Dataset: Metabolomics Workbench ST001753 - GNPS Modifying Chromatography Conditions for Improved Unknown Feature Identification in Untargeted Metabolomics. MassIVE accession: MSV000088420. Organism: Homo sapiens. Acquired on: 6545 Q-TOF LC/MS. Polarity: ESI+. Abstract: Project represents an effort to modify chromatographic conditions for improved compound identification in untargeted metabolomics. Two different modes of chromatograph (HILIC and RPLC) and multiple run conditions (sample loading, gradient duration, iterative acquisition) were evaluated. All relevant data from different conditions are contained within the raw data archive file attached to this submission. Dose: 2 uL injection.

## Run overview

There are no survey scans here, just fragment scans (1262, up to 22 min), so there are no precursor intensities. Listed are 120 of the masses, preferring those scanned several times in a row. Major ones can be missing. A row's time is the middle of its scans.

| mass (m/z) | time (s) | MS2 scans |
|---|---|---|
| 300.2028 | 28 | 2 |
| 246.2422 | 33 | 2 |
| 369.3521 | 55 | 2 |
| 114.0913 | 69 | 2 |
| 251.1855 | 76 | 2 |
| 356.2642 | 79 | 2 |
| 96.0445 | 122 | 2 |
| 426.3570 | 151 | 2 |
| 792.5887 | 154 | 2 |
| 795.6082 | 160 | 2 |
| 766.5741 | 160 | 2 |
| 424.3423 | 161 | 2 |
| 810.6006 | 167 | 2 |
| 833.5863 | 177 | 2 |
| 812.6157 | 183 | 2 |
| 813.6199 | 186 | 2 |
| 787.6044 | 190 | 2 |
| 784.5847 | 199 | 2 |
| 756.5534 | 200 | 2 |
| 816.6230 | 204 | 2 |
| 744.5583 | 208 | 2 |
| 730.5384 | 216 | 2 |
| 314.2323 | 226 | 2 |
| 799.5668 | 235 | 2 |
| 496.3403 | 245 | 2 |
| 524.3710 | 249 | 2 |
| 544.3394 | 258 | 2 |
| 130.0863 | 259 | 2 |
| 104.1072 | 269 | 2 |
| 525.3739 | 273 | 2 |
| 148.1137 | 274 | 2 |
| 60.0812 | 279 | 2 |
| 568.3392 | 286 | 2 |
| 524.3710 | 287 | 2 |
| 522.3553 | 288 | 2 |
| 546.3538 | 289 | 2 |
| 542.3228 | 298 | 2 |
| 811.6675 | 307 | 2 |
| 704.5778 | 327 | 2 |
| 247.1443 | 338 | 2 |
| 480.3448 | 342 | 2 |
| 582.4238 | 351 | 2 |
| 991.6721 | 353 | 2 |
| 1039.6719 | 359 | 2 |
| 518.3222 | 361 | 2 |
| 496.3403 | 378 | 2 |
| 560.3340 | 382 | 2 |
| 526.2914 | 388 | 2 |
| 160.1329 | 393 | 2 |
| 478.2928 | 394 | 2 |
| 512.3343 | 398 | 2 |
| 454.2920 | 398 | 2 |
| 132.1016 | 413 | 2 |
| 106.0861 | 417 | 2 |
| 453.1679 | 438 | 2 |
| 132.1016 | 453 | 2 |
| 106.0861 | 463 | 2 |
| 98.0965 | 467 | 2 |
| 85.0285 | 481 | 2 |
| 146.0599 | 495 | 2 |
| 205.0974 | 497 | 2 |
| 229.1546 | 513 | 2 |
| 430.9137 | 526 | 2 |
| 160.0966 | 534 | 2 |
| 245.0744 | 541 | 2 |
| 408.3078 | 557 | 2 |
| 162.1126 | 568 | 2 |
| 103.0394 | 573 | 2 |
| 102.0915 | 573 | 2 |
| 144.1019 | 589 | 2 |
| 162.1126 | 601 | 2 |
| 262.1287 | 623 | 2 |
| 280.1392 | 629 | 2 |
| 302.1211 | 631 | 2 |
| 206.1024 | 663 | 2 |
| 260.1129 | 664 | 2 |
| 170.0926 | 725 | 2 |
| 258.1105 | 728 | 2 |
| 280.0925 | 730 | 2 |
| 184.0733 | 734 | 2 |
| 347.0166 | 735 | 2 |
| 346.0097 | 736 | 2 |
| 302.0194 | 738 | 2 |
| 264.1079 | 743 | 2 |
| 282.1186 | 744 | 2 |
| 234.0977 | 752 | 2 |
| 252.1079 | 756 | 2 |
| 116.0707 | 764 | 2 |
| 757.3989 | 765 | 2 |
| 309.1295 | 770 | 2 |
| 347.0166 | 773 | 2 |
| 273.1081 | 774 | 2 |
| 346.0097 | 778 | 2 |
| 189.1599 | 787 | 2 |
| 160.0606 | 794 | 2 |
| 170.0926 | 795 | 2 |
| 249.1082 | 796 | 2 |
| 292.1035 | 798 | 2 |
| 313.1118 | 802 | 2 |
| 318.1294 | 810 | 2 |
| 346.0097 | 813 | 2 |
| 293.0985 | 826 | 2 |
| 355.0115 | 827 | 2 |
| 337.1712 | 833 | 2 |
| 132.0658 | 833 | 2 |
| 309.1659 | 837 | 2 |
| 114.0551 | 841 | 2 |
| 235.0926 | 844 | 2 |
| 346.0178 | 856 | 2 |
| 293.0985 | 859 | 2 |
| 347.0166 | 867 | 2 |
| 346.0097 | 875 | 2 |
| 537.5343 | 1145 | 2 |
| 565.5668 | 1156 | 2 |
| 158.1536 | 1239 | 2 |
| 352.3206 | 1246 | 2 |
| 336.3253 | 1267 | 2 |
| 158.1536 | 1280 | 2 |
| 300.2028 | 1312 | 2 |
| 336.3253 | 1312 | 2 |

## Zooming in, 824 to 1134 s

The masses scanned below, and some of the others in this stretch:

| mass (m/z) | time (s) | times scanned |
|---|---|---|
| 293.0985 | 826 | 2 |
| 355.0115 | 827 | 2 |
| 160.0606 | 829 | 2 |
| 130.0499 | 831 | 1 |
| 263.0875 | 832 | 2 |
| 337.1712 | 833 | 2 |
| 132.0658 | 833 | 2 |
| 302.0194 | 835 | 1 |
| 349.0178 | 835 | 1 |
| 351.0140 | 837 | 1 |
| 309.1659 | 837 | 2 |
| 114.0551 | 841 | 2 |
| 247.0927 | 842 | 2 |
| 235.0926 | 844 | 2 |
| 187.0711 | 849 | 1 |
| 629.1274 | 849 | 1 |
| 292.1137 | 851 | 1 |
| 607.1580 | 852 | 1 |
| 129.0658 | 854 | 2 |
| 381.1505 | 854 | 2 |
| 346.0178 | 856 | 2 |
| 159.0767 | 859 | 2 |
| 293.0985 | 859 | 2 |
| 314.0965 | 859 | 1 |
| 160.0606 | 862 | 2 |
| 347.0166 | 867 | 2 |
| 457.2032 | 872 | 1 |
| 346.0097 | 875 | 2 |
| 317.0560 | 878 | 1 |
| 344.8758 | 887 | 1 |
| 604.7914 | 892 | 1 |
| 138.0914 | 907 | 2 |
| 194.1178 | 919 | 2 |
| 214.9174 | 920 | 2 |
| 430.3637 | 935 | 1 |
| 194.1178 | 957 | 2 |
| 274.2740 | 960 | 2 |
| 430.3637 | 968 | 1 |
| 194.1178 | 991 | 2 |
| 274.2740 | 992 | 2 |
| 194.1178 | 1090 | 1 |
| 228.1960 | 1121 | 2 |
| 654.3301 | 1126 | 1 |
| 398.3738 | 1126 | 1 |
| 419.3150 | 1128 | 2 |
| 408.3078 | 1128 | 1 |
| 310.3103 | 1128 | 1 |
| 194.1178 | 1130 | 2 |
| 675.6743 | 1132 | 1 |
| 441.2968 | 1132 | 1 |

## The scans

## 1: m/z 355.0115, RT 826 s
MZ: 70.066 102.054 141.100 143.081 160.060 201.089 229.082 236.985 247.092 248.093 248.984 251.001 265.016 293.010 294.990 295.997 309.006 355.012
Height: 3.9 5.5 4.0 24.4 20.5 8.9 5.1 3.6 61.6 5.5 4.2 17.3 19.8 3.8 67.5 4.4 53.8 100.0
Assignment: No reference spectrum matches. Formula: undetermined. Mass differences fit CH2O2 to 309.006, C2H4O2 to 294.990. Small ions: 143.081 C6H11N2O2+, 102.054 C4H8NO2+, 70.066 C4H8N+.

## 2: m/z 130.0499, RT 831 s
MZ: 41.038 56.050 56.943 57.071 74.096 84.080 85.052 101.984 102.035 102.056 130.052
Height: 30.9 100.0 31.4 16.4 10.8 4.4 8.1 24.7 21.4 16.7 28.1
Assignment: Composition C5H8NO3+; not identified further. May be an in-source fragment. Confidence 0.98.
Assigned peaks: 41.038 C3H5+ (loss of C2H3NO3); 56.050 C3H6N+ (loss of C2H2O3)

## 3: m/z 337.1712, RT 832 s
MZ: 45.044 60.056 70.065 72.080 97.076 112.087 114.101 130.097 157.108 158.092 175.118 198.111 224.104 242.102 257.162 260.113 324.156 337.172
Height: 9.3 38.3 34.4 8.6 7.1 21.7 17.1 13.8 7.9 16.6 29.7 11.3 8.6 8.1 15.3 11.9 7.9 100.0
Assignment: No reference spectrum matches. Formula candidates: C12H25N4O7+, score 0.68. If right, neutral C12H24N4O7, [M+H]+. Assuming C12H25N4O7+: peaks explained: 260.113 C11H18NO6+, 242.102 C11H16NO5+, 175.118 C6H15N4O2+, 158.092 C6H12N3O2+, 157.108 C6H13N4O+, 130.097 C5H12N3O+, 112.087 C5H10N3+, 97.076 C5H9N2+, 72.080 C4H10N+, 70.065 C4H8N+. Mass differences fit C6H10O5 to 175.118, C6H12O6 to 157.108.

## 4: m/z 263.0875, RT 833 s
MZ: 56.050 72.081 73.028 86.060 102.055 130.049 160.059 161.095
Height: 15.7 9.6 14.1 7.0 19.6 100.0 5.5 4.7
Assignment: Ion C9H15N2O7+, likely [M+H]+ of C9H14N2O7; structure open. Confidence 0.91. Likely class: Carboxylic acids and derivatives. This scan alone may not settle the call.
Assigned peaks: 56.050 C3H6N+; 72.081 C4H10N+ (loss of C5H5NO7); 73.028 C3H5O2+ (loss of C6H10N2O5); 86.060 C4H8NO+ (loss of C5H7NO6); 102.055 C4H8NO2+ (loss of C5H7NO5); 130.049 C5H8NO3+ (loss of C4H7NO4)
Structure candidates for C9H14N2O7 [M+H]+, most likely first: O=CN(CCN(CC(=O)O)CC(=O)O)CC(=O)O (in silico): 0.19; none of these: 0.81

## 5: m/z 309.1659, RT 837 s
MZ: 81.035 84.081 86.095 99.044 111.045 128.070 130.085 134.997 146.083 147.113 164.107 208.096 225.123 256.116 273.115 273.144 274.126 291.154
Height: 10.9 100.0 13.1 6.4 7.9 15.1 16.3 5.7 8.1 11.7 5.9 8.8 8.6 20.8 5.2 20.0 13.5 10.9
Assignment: Ion C12H25N2O7+, likely [M+H]+ of C12H24N2O7; structure open. Confidence 0.96.
Assigned peaks: 84.081 C5H10N+; 86.095 C5H12N+; 99.044 C5H7O2+; 111.045 C6H7O2+; 128.070 C6H10NO2+ (loss of C6H15NO5); 130.085 C6H12NO2+ (loss of C6H13NO5); 147.113 C6H15N2O2+ (loss of C6H10O5); 164.107 C10H14NO+; 208.096 C11H14NO3+; 225.123 C11H17N2O3+; 273.144 C12H21N2O5+ (loss of 2 H2O); 291.154 C12H23N2O6+ (loss of H2O)
Structure candidates for C12H24N2O7 [M+H]+, most likely first: fructosyl-lysine, NC(CCCCNCC(=O)C(O)C(O)C(O)CO)C(=O)O: 0.27; NCCCCC(NCC1(O)OC(CO)C(O)C1O)C(=O)O: 0.06; NC(CCCCNC1(CO)OC(CO)C(O)C1O)C(=O)O: 0.04; NC(CCCCNCC1(O)OCC(O)C(O)C1O)C(=O)O: 0.04; NCCCCC(NCC(=O)C(O)C(O)C(O)CO)C(=O)O: 0.03; none of these: 0.56

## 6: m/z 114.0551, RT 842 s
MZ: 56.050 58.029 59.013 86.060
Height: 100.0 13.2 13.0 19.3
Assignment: Composition C5H8NO2+; not identified further. Confidence 0.91.
Assigned peaks: 56.050 C3H6N+ (loss of C2H2O2); 58.029 C2H4NO+ (loss of C3H4O); 59.013 C2H3O2+ (loss of C3H5N); 86.060 C4H8NO+ (loss of CO)

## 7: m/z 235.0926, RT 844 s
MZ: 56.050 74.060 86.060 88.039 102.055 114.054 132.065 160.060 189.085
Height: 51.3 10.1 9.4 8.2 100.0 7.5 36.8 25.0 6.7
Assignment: [M+H]+ of C8H14N2O6, probably Ethylenediaminetriacetic acid, O=C(O)CNCCN(CC(=O)O)CC(=O)O. Confidence 0.71. Likely class: Carboxylic acids and derivatives.
Assigned peaks: 56.050 C3H6N+ (loss of C5H9NO6); 74.060 C3H8NO+ (loss of C5H7NO5); 86.060 C4H8NO+ (loss of C4H7NO5); 88.039 C3H6NO2+ (loss of C5H9NO4); 102.055 C4H8NO2+ from *CCNCC(=O)O; 132.065 C5H10NO3+ (loss of C3H5NO3); 160.060 C6H10NO4+ from *CCN(CC(=O)O)CC(=O)O
Structure candidates for C8H14N2O6 [M+H]+, most likely first: Ethylenediaminetriacetic acid, O=C(O)CNCCN(CC(=O)O)CC(=O)O: 0.71; none of these: 0.29

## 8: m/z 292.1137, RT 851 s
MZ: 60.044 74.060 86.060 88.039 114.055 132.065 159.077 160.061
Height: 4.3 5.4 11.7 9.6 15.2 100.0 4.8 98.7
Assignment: [M+H]+ of C10H17N3O7; best candidate, uncertain: NC(=O)CN(CCN(CC(=O)O)CC(=O)O)CC(=O)O. Confidence 0.69. Likely class: Carboxylic acids and derivatives.
Assigned peaks: 60.044 C2H6NO+; 74.060 C3H8NO+; 86.060 C4H8NO+; 88.039 C3H6NO2+; 114.055 C5H8NO2+ (loss of C5H10N2O5); 132.065 C5H10NO3+ (loss of C5H8N2O4); 159.077 C6H11N2O3+ (loss of C4H7NO4); 160.061 C6H10NO4+ (loss of C4H8N2O3)
Structure candidates for C10H17N3O7 [M+H]+, most likely first: NC(=O)CN(CCN(CC(=O)O)CC(=O)O)CC(=O)O: 0.69; none of these: 0.31

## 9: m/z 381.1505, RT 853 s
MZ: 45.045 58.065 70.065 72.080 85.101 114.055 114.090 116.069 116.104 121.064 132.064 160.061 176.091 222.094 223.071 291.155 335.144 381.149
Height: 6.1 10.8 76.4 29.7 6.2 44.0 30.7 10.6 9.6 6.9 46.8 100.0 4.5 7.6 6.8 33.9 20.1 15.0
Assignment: [M+H]+ of C14H24N2O10; best candidate, uncertain: EGTA, O=C(O)CN(CCOCCOCCN(CC(=O)O)CC(=O)O)CC(=O)O. Confidence 0.53.
Assigned peaks: 58.065 C3H8N+; 70.065 C4H8N+; 72.080 C4H10N+; 85.101 C6H13+; 114.055 C5H8NO2+; 121.064 C8H9O+; 160.061 C6H10NO4+; 176.091 C7H14NO4+; 291.155 C12H23N2O6+ (loss of C2H2O4); 335.144 C13H23N2O8+ (loss of CH2O2); 381.149 C14H25N2O10+ (precursor)
Structure candidates for C14H24N2O10 [M+H]+, most likely first: EGTA, O=C(O)CN(CCOCCOCCN(CC(=O)O)CC(=O)O)CC(=O)O: 0.53; CCN(CC(=O)O)C(OCCOC(C(=O)O)N(CC)CC(=O)O)C(=O)O: 0.05; CC(OCCN(CC(=O)O)CC(=O)O)OCCN(CC(=O)O)CC(=O)O: 0.05; C=C(OO)N(CCOCCOCCN(CC(=O)O)CC(=O)O)C(=C)OO: 0.03; O=C(O)CN(CCN(CC(=O)OCCO)CC(=O)OCCO)CC(=O)O: 0.03; none of these: 0.31

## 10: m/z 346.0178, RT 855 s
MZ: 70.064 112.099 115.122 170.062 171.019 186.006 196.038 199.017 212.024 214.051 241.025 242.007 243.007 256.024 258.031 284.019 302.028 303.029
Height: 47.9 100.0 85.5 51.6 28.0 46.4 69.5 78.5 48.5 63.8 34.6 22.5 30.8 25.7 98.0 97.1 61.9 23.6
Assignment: Reads as metal adduct ion. Confidence 0.54.

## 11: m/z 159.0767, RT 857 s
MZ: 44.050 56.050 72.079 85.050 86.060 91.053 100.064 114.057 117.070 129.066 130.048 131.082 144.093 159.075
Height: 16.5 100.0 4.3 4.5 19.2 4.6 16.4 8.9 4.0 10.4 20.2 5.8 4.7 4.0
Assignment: Ion C6H11N2O3+, likely [M+H]+ of C6H10N2O3; structure open. Confidence 0.80. Likely class: Carboxylic acids and derivatives.
Assigned peaks: 44.050 C2H6N+ (loss of C4H5NO3); 56.050 C3H6N+ (loss of C3H5NO3); 86.060 C4H8NO+ (loss of C2H3NO2); 129.066 C5H9N2O2+ (loss of CH2O); 131.082 C5H11N2O2+ (loss of CO); 159.075 C6H11N2O3+ (precursor)

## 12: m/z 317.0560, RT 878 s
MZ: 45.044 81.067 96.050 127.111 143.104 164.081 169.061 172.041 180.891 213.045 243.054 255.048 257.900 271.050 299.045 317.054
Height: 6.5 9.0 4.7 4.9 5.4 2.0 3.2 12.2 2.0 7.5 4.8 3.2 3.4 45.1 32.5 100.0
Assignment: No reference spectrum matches. Formula candidates: C12H15Cl2N4O2+, score 0.35; C13H14N2NaO4S+, score 0.14. Mass differences fit H2O to 299.045, CH2O2 to 271.050. Small ions: 169.061 C7H9N2O3+.

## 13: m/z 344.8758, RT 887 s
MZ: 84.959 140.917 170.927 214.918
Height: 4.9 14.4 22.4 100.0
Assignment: Reads as inorganic or metal-containing ion. Confidence 0.80.

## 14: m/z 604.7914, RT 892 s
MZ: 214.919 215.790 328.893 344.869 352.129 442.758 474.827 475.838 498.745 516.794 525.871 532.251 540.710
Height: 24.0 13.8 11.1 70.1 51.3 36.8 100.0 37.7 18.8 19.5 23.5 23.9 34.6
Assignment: Reads as inorganic or metal-containing ion. Confidence 0.65.

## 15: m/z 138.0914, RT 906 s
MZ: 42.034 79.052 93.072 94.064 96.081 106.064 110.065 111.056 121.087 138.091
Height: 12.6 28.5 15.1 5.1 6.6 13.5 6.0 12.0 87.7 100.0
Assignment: Composition C8H12NO+; not identified further. This scan alone may not settle the call.

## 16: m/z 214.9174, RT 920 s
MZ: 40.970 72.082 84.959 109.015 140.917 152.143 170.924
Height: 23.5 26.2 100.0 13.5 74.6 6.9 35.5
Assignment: Reads as inorganic or metal-containing ion. Confidence 0.80.

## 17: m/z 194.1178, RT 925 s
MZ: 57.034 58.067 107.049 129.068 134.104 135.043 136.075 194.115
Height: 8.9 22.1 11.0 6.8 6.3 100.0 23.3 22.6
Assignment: Best ion formula, uncertain: C11H16NO2+. This spectrum alone may not be enough to confirm it.

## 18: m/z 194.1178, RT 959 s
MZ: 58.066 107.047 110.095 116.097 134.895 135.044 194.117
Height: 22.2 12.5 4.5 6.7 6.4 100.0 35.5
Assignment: Tentatively (4-carboxyphenyl)methyl-trimethylazanium, C[N+](C)(C)Cc1ccc(C(=O)O)cc1 or a related isomer (C11H16NO2, [M]+). Confidence 0.52.
Assigned peaks: 58.066 C3H8N+ (loss of C8H8O2); 135.044 C8H7O2+ (loss of C3H9N); 194.117 C11H16NO2+ (precursor)
Structure candidates for C11H16NO2 [M]+, most likely first: (4-carboxyphenyl)methyl-trimethylazanium, C[N+](C)(C)Cc1ccc(C(=O)O)cc1: 0.34; (3-carboxyphenyl)methyl-trimethylazanium, C[N+](C)(C)Cc1cccc(C(=O)O)c1: 0.06; none of these: 0.60

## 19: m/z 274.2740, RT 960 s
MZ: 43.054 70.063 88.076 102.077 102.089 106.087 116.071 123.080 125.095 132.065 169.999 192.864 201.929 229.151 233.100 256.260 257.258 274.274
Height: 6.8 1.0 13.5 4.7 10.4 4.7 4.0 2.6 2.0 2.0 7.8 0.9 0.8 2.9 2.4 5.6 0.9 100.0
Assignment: Tentatively Lauryldiethanolamine, CCCCCCCCCCCCN(CCO)CCO or a related isomer (C16H35NO2, [M+H]+).

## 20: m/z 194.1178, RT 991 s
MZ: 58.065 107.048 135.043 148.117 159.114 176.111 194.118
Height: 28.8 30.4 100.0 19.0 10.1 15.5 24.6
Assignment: Tentatively (4-carboxyphenyl)methyl-trimethylazanium, C[N+](C)(C)Cc1ccc(C(=O)O)cc1 or a related isomer (C11H16NO2, [M]+). Confidence 0.52.
Assigned peaks: 58.065 C3H8N+ (loss of C8H8O2); 107.048 C7H7O+ (loss of C4H9NO); 135.043 C8H7O2+ (loss of C3H9N); 194.118 C11H16NO2+ (precursor)
Structure candidates for C11H16NO2 [M]+, most likely first: (4-carboxyphenyl)methyl-trimethylazanium, C[N+](C)(C)Cc1ccc(C(=O)O)cc1: 0.34; (3-carboxyphenyl)methyl-trimethylazanium, C[N+](C)(C)Cc1cccc(C(=O)O)c1: 0.06; none of these: 0.60

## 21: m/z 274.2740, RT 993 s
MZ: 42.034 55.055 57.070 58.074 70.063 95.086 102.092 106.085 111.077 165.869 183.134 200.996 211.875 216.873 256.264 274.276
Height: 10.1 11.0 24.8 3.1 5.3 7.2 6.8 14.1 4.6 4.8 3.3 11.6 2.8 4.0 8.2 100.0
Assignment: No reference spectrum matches. Formula: undetermined. Mass differences fit H2O to 256.264. Small ions: 102.092 C5H12NO+, 57.070 C4H9+, 55.055 C4H7+, 42.034 C2H4N+.

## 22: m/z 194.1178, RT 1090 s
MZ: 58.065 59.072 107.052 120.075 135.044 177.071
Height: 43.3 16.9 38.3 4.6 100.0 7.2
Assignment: Best ion formula, uncertain: C11H16NO2+. This spectrum alone may not be enough to confirm it. Confidence 0.67.
Assigned peaks: 58.065 C3H8N+ (loss of C8H8O2); 135.044 C8H7O2+ (loss of C3H9N)

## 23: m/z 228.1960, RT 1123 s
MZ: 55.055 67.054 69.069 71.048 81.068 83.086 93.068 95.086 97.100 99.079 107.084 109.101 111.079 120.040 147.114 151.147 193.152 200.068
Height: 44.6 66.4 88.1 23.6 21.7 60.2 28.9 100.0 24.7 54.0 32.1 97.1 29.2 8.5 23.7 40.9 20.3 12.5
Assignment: Composition C13H26NO2+; not identified further. Confidence 0.99.
Assigned peaks: 55.055 C4H7+ (loss of C9H19NO2); 67.054 C5H7+ (loss of C8H19NO2); 69.069 C5H9+ (loss of C8H17NO2); 83.086 C6H11+ (loss of C7H15NO2); 95.086 C7H11+ (loss of C6H15NO2); 109.101 C8H13+ (loss of C5H13NO2)

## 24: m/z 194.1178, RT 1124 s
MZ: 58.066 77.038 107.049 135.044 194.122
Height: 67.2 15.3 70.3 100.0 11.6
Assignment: Composition C11H16NO2+; not identified further. Confidence 1.00.
Assigned peaks: 58.066 C3H8N+ (loss of C8H8O2); 77.038 C6H5+ (loss of C5H11NO2); 107.049 C7H7O+ (loss of C4H9NO); 135.044 C8H7O2+ (loss of C3H9N)

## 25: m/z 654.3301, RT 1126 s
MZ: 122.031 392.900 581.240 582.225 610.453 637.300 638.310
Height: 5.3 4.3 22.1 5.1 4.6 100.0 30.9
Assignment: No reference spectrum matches. Formula candidates: C36H49ClN3O6+, score 0.13.

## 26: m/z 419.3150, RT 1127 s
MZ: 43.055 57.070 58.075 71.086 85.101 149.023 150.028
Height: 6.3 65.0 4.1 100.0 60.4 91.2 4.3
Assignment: Ion C26H43O4+, likely [M+H]+ of C26H42O4; structure open. Confidence 0.97.
Assigned peaks: 57.070 C4H9+; 71.086 C5H11+; 85.101 C6H13+; 149.023 C8H5O3+

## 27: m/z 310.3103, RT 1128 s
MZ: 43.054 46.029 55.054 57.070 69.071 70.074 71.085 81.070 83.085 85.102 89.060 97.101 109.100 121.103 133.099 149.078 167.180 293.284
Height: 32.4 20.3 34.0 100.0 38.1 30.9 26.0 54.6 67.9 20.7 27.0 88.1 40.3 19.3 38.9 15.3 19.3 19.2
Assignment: Ion C20H40NO+, likely [M+H]+ of C20H39NO; structure open. Confidence 0.73.
Assigned peaks: 43.054 C3H7+; 46.029 CH4NO+; 55.054 C4H7+; 57.070 C4H9+; 71.085 C5H11+; 81.070 C6H9+; 83.085 C6H11+; 85.102 C6H13+; 97.101 C7H13+; 109.100 C8H13+; 167.180 C12H23+ (loss of C8H17NO); 293.284 C20H37O+ (loss of NH3)

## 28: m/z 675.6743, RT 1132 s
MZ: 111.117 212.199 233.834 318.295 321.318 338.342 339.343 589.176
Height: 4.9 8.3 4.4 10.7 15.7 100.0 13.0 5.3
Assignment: Composition C44H87N2O2+; not identified further. This scan alone may not settle the call. Confidence 0.95.
Assigned peaks: 111.117 C8H15+; 338.342 C22H44NO+

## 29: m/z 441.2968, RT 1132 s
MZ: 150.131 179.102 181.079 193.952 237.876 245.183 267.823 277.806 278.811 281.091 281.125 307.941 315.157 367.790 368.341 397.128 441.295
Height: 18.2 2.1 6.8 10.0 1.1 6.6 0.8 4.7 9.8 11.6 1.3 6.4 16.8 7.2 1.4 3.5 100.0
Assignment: Best ion formula, uncertain: C26H42NaO4+. This scan alone may not settle the call.

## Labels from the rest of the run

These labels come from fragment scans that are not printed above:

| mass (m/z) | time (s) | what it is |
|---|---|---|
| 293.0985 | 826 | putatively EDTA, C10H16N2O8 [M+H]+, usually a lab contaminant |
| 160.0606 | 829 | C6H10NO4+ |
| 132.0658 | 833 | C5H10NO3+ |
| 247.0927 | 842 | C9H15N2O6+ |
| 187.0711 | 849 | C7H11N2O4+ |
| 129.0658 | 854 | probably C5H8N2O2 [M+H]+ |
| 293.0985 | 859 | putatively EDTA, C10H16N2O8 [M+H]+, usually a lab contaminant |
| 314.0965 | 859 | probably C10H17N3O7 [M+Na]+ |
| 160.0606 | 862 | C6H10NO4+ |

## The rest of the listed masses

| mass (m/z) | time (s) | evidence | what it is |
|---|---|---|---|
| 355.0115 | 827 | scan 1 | unlabelled |
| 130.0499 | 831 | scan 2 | probably C5H8NO3+ |
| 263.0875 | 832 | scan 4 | probably C9H14N2O7 [M+H]+ |
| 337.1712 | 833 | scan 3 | unlabelled |
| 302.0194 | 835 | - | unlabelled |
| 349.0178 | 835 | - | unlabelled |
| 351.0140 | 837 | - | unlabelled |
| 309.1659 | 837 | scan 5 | probably C12H24N2O7 [M+H]+ |
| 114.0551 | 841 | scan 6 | C5H8NO2+ |
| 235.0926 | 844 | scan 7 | likely Ethylenediaminetriacetic acid, C8H14N2O6 [M+H]+ |
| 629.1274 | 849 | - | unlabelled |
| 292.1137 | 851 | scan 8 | tentatively NC(=O)CN(CCN(CC(=O)O)CC(=O)O)CC(=O)O, C10H17N3O7 [M+H]+, usually a lab contaminant |
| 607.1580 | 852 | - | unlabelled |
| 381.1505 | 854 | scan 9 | tentatively EGTA, C14H24N2O10 [M+H]+, usually a lab contaminant |
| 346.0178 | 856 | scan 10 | probably a metal adduct ion |
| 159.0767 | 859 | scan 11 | probably C6H10N2O3 [M+H]+ |
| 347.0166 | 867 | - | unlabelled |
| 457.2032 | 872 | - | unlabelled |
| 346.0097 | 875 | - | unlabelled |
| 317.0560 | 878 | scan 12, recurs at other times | unlabelled (perhaps background, or a peak's tail) |
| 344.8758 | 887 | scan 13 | probably an inorganic or metal-containing ion |
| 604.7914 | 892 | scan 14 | probably an inorganic or metal-containing ion |
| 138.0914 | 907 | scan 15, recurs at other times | probably C8H12NO+ (perhaps background, or a peak's tail) |
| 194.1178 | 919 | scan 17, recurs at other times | tentatively C11H16NO2+ (perhaps background, or a peak's tail) |
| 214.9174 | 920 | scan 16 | probably an inorganic or metal-containing ion |
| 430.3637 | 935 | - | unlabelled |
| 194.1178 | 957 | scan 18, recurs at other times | tentatively (4-carboxyphenyl)methyl-trimethylazanium or an isomer, C11H16NO2 [M]+, usually a lab contaminant (perhaps background, or a peak's tail) |
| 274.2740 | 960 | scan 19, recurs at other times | tentatively Lauryldiethanolamine or an isomer, C16H35NO2 [M+H]+, usually a lab contaminant (perhaps background, or a peak's tail) |
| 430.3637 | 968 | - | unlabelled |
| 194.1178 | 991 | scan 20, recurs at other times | tentatively (4-carboxyphenyl)methyl-trimethylazanium or an isomer, C11H16NO2 [M]+, usually a lab contaminant (perhaps background, or a peak's tail) |
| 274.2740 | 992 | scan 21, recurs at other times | unlabelled (perhaps background, or a peak's tail) |
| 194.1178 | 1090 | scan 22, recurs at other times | tentatively C11H16NO2+ (perhaps background, or a peak's tail) |
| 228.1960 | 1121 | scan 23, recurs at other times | C13H26NO2+ (perhaps background, or a peak's tail) |
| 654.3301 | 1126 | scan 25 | unlabelled |
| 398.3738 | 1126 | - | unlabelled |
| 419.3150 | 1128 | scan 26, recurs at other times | probably C26H42O4 [M+H]+ (perhaps background, or a peak's tail) |
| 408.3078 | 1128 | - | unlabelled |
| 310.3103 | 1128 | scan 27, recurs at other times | probably C20H39NO [M+H]+ (perhaps background, or a peak's tail) |
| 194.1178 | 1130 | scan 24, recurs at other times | C11H16NO2+ (perhaps background, or a peak's tail) |
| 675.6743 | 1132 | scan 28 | probably C44H87N2O2+ |
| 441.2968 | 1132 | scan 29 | tentatively C26H42NaO4+ |